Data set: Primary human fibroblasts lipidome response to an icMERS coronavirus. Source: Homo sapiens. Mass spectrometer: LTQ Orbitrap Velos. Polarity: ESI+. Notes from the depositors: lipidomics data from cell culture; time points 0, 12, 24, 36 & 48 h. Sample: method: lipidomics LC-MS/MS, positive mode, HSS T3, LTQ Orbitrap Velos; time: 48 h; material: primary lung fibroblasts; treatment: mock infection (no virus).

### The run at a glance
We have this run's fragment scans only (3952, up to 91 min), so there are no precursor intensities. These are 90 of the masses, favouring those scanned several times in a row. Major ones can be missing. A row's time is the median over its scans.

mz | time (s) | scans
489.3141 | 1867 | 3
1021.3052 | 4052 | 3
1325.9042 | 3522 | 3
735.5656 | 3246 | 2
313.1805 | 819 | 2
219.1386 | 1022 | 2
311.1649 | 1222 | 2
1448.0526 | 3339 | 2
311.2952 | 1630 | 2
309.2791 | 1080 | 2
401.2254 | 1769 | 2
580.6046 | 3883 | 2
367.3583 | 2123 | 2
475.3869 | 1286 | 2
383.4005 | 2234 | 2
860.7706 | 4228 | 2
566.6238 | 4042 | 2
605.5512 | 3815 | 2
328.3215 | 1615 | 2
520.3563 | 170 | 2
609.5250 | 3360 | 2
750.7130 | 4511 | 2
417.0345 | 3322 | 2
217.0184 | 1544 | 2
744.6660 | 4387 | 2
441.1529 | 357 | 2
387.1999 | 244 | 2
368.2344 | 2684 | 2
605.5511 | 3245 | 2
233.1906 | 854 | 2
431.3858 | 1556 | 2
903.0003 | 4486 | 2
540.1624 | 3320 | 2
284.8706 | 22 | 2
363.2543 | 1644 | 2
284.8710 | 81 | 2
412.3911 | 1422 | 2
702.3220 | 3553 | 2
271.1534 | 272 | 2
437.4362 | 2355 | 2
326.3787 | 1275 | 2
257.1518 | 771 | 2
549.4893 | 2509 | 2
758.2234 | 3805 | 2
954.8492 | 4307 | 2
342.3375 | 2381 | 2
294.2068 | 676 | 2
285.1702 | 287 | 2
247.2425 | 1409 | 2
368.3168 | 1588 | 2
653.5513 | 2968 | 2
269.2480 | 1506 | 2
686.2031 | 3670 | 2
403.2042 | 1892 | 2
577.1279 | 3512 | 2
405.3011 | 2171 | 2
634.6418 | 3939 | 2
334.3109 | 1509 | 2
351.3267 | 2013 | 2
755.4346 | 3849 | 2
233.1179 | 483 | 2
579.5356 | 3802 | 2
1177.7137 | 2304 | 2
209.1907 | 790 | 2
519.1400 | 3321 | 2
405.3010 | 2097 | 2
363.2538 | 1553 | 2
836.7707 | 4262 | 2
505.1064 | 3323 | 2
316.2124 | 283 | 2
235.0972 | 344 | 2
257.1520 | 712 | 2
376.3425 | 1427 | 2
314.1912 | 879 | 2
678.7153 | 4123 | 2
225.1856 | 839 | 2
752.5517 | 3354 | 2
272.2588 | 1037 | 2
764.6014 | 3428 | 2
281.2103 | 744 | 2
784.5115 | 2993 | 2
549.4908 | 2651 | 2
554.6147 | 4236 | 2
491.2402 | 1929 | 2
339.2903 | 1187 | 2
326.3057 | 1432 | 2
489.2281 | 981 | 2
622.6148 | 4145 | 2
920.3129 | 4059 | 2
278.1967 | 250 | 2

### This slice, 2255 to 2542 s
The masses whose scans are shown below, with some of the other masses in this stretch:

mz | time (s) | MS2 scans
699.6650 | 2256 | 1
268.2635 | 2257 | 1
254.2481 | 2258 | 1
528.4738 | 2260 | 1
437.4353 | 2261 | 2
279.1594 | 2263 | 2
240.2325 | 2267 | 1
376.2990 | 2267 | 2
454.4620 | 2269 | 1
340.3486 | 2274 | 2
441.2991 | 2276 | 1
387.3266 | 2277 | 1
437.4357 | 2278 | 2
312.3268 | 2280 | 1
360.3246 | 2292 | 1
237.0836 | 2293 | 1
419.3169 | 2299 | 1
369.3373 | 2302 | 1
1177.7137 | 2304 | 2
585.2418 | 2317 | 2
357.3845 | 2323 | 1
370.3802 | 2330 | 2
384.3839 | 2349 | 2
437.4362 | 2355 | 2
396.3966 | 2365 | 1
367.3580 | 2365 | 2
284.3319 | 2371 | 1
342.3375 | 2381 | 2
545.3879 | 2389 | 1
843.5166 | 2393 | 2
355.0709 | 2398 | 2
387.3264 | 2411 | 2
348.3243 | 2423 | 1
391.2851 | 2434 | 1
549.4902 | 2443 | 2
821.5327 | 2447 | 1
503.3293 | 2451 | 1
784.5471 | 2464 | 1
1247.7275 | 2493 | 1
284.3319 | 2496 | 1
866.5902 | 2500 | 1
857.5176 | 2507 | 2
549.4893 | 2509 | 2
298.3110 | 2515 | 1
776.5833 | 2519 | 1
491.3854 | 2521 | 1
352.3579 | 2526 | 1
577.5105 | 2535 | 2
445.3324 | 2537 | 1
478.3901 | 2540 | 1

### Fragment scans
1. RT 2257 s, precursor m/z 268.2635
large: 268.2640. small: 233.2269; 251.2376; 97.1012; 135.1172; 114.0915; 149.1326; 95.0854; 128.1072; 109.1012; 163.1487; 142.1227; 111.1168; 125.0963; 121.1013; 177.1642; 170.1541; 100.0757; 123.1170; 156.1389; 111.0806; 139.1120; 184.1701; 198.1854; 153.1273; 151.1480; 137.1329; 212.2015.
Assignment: The ion is C17H34NO+. Confidence 0.98. Likely class: Fatty Acyls.
Annotated peaks: 268.2640: precursor | 251.2376: C17H31O+ loss of NH3 | 233.2269: C17H29+ loss of H2O + NH3 | 212.2015: C13H26NO+ loss of C4H8 | 198.1854: C12H24NO+ loss of C5H10 | 184.1701: C11H22NO+ loss of C6H12 | 170.1541: C10H20NO+ loss of C7H14 | 156.1389: C9H18NO+ | 153.1273: C10H17O+ | 151.1480: C11H19+ | 142.1227: C8H16NO+ | 139.1120: C9H15O+ | 137.1329: C10H17+ | 135.1172: C10H15+ | 128.1072: C7H14NO+ | 125.0963: C8H13O+ | 123.1170: C9H15+ | 121.1013: C9H13+ | 114.0915: C6H12NO+ | 111.1168: C8H15+ | 111.0806: C7H11O+ | 109.1012: C8H13+ | 100.0757: C5H10NO+ | 97.1012: C7H13+ | 95.0854: C7H11+

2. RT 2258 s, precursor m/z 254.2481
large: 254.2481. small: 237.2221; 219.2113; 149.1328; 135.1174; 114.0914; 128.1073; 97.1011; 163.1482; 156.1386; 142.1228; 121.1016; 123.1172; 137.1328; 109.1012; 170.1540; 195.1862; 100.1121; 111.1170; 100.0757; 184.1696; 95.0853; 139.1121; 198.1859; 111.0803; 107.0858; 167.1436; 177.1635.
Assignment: Ion C16H32NO+, likely [M+H]+ of C16H31NO; structure open. Confidence 0.91.
Annotated peaks: 254.2481: precursor | 237.2221: C16H29O+ loss of NH3 | 219.2113: C16H27+ loss of H2O + NH3 | 198.1859: C12H24NO+ loss of C4H8 | 184.1696: C11H22NO+ loss of C5H10 | 177.1635: C13H21+ | 170.1540: C10H20NO+ loss of C6H12 | 167.1436: C11H19O+ loss of C5H13N | 156.1386: C9H18NO+ loss of C7H14 | 142.1228: C8H16NO+ | 139.1121: C9H15O+ | 137.1328: C10H17+ | 135.1174: C10H15+ | 128.1073: C7H14NO+ | 123.1172: C9H15+ | 121.1016: C9H13+ | 114.0914: C6H12NO+ | 111.1170: C8H15+ | 111.0803: C7H11O+ | 109.1012: C8H13+ | 107.0858: C8H11+ | 100.1121: C6H14N+ | 100.0757: C5H10NO+ | 97.1011: C7H13+ | 95.0853: C7H11+

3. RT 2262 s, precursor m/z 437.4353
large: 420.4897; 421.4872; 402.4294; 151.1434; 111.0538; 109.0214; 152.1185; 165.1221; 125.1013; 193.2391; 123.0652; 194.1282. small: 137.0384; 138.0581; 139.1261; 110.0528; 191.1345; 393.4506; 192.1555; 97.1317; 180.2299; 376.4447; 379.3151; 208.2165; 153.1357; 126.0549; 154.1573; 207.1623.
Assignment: Ion formula probably C29H57O2+. A better scan would help confirm this. Some main peaks are unassigned, so the spectrum may be mixed.

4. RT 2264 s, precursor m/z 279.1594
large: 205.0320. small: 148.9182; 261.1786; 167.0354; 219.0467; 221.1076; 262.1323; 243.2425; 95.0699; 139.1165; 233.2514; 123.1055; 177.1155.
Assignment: The ion is C16H23O4+. A better scan would help confirm this. Some main peaks are unassigned, so the spectrum may be mixed.

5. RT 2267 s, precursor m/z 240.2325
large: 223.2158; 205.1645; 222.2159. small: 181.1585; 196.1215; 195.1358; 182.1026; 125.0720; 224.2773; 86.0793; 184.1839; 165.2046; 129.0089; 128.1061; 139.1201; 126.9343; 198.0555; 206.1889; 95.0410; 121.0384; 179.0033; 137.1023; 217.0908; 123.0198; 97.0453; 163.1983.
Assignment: Ion formula probably C15H30NO+. Some main peaks are unassigned, so the spectrum may be mixed.

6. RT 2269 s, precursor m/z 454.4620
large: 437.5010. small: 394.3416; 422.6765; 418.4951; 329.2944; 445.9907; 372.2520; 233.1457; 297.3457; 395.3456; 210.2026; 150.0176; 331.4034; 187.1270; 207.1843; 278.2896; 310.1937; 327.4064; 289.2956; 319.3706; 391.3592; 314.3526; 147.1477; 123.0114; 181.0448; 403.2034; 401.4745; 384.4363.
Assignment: Ion formula probably C29H60NO2+. A better scan would help confirm this. Some main peaks are unassigned, so the spectrum may be mixed.

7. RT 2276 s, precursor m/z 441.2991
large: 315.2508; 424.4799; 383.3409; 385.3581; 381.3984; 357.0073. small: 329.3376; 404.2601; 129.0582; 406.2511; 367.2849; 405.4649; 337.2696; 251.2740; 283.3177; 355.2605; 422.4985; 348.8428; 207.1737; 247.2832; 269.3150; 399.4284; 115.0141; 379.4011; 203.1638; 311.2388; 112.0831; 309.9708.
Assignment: Ion formula probably C26H42NaO4+. This ion alone may not settle the call.

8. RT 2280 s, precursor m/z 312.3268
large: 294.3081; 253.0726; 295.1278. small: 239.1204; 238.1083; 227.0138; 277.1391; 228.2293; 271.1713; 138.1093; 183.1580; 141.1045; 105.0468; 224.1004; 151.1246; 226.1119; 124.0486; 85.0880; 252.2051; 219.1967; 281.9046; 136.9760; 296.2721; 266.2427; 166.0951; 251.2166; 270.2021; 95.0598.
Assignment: Ion formula probably C20H42NO+. A better scan would help confirm this. Some main peaks are unassigned, so the spectrum may be mixed.

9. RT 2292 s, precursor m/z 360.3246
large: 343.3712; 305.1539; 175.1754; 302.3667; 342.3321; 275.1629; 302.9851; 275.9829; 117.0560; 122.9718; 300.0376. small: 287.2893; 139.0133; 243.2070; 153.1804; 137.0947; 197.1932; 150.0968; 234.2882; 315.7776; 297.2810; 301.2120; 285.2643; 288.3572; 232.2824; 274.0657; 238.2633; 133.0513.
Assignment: The ion is C22H43NNaO+. This ion alone may not settle the call. Some main peaks are unassigned, so the spectrum may be mixed.

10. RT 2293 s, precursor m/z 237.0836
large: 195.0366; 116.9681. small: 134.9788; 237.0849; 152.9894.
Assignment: Likely inorganic or metal-containing ion. Confidence 0.93.

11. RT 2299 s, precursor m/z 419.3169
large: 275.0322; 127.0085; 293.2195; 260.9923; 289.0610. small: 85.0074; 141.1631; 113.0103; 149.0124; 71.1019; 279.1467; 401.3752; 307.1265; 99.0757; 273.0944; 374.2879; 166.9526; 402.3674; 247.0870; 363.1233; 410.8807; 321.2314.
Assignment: Ion formula probably C26H43O4+. A better scan would help confirm this. Some main peaks are unassigned, so the spectrum may be mixed.

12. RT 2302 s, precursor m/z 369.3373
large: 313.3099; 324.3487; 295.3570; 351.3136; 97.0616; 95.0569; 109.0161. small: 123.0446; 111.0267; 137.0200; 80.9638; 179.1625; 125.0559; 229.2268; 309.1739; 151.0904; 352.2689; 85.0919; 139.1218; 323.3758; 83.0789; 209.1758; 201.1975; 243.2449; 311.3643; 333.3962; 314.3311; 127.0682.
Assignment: Ion formula probably C23H45O3+. Some main peaks are unassigned, so the spectrum may be mixed.

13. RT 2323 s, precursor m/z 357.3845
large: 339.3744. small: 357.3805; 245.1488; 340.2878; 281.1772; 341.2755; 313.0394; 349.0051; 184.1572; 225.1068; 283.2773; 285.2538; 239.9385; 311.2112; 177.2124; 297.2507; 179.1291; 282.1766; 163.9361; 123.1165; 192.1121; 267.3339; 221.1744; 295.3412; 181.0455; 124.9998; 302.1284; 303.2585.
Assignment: Ranked ion formulas (unconfirmed): C22H49N2O+, score 0.59. The first would be C22H48N2O as [M+H]+. Precursor loses H2O to 339.3744.

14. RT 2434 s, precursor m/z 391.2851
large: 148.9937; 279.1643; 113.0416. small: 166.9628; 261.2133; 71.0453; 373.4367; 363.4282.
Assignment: Ion formula probably C24H39O4+. Some main peaks are unassigned, so the spectrum may be mixed.

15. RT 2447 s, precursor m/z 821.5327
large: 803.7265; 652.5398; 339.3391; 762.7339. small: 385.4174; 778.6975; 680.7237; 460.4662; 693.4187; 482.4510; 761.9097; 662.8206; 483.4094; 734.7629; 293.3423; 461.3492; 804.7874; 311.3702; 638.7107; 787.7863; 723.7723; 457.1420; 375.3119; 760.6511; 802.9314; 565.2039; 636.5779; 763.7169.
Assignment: Ion formula probably C46H78O10P+. This ion alone may not settle the call. Some main peaks are unassigned, so the spectrum may be mixed.

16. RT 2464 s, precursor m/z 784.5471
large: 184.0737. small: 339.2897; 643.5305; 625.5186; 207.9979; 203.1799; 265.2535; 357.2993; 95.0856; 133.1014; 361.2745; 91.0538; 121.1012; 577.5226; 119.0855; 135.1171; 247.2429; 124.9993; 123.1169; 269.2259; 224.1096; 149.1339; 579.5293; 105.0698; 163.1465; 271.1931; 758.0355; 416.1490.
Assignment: Ion formula probably C43H79NO9P+. Confidence 0.87.
Annotated peaks: 643.5305: C41H71O5+ | 357.2993: C21H41O4+ | 339.2897: C21H39O3+ | 265.2535: C18H33O+ | 203.1799: C15H23+ | 184.0737: C5H15NO4P+ | 133.1014: C10H13+ | 95.0856: C7H11+

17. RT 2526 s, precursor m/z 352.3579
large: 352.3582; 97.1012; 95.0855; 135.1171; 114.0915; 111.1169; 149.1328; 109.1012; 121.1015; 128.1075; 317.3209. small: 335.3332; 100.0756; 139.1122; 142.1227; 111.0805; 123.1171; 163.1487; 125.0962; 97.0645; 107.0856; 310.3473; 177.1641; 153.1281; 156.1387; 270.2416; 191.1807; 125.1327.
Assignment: Ion C23H46NO+, likely [M+H]+ of C23H45NO; structure open. Confidence 0.94. Likely class: Fatty Acyls.
Annotated peaks: 352.3582: precursor | 317.3209: C23H41+ loss of H2O + NH3 | 310.3473: C21H44N+ loss of C2H2O | 191.1807: C14H23+ | 177.1641: C13H21+ | 163.1487: C12H19+ | 156.1387: C9H18NO+ | 153.1281: C10H17O+ | 149.1328: C11H17+ | 142.1227: C8H16NO+ | 139.1122: C9H15O+ | 135.1171: C10H15+ | 128.1075: C7H14NO+ | 125.1327: C9H17+ | 125.0962: C8H13O+ | 123.1171: C9H15+ | 121.1015: C9H13+ | 114.0915: C6H12NO+ | 111.1169: C8H15+ | 111.0805: C7H11O+ | 109.1012: C8H13+ | 107.0856: C8H11+ | 100.0756: C5H10NO+ | 97.1012: C7H13+ | 97.0645: C6H9O+ | 95.0855: C7H11+

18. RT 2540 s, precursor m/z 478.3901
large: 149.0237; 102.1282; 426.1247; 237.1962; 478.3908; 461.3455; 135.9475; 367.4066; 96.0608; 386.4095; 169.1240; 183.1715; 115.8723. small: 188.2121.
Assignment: Ion formula probably C29H52NO4+.

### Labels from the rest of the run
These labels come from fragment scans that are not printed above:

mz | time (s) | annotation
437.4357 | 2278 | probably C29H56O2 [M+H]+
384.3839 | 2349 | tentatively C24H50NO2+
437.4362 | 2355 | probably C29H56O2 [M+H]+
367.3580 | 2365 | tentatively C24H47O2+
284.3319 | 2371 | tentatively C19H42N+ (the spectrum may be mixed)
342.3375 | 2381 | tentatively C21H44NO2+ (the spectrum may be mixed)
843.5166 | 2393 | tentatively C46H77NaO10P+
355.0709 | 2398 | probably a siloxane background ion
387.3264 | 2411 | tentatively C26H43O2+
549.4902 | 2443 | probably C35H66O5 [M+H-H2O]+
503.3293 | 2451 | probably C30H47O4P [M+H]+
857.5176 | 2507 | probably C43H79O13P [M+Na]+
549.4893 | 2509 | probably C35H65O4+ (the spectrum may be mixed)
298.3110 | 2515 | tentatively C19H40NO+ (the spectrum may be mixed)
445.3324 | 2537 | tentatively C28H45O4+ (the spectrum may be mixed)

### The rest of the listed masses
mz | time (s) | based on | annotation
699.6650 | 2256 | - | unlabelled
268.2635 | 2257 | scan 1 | C17H34NO+
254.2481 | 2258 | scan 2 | probably C16H31NO [M+H]+
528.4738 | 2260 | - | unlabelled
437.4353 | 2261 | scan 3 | tentatively C29H57O2+ (the spectrum may be mixed)
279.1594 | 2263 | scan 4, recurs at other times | probably C16H23O4+ (the spectrum may be mixed) (perhaps background, or a peak's tail)
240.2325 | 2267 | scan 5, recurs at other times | tentatively C15H30NO+ (the spectrum may be mixed) (perhaps background, or a peak's tail)
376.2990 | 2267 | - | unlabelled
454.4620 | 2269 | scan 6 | tentatively C29H60NO2+ (the spectrum may be mixed)
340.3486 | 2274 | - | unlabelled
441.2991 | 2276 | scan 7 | tentatively C26H42NaO4+
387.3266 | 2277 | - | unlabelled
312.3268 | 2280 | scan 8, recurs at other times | tentatively C20H42NO+ (the spectrum may be mixed) (perhaps background, or a peak's tail)
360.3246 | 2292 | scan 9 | probably C22H43NNaO+ (the spectrum may be mixed)
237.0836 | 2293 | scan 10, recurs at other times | probably an inorganic or metal-containing ion (perhaps background, or a peak's tail)
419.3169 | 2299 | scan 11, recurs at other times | tentatively C26H43O4+ (the spectrum may be mixed) (perhaps background, or a peak's tail)
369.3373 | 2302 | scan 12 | tentatively C23H45O3+ (the spectrum may be mixed)
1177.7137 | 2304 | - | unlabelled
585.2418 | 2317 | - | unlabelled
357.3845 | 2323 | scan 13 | unlabelled
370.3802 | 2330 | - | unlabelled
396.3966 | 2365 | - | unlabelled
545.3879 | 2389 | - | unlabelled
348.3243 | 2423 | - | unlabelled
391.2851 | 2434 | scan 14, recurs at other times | tentatively C24H39O4+ (the spectrum may be mixed) (perhaps background, or a peak's tail)
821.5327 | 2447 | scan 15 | tentatively C46H78O10P+ (the spectrum may be mixed)
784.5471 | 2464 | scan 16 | tentatively C43H79NO9P+
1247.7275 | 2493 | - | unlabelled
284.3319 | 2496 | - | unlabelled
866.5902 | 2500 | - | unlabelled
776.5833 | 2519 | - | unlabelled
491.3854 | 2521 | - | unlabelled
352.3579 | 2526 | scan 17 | probably C23H45NO [M+H]+
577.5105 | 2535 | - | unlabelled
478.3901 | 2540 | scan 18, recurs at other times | tentatively C29H52NO4+ (perhaps background, or a peak's tail)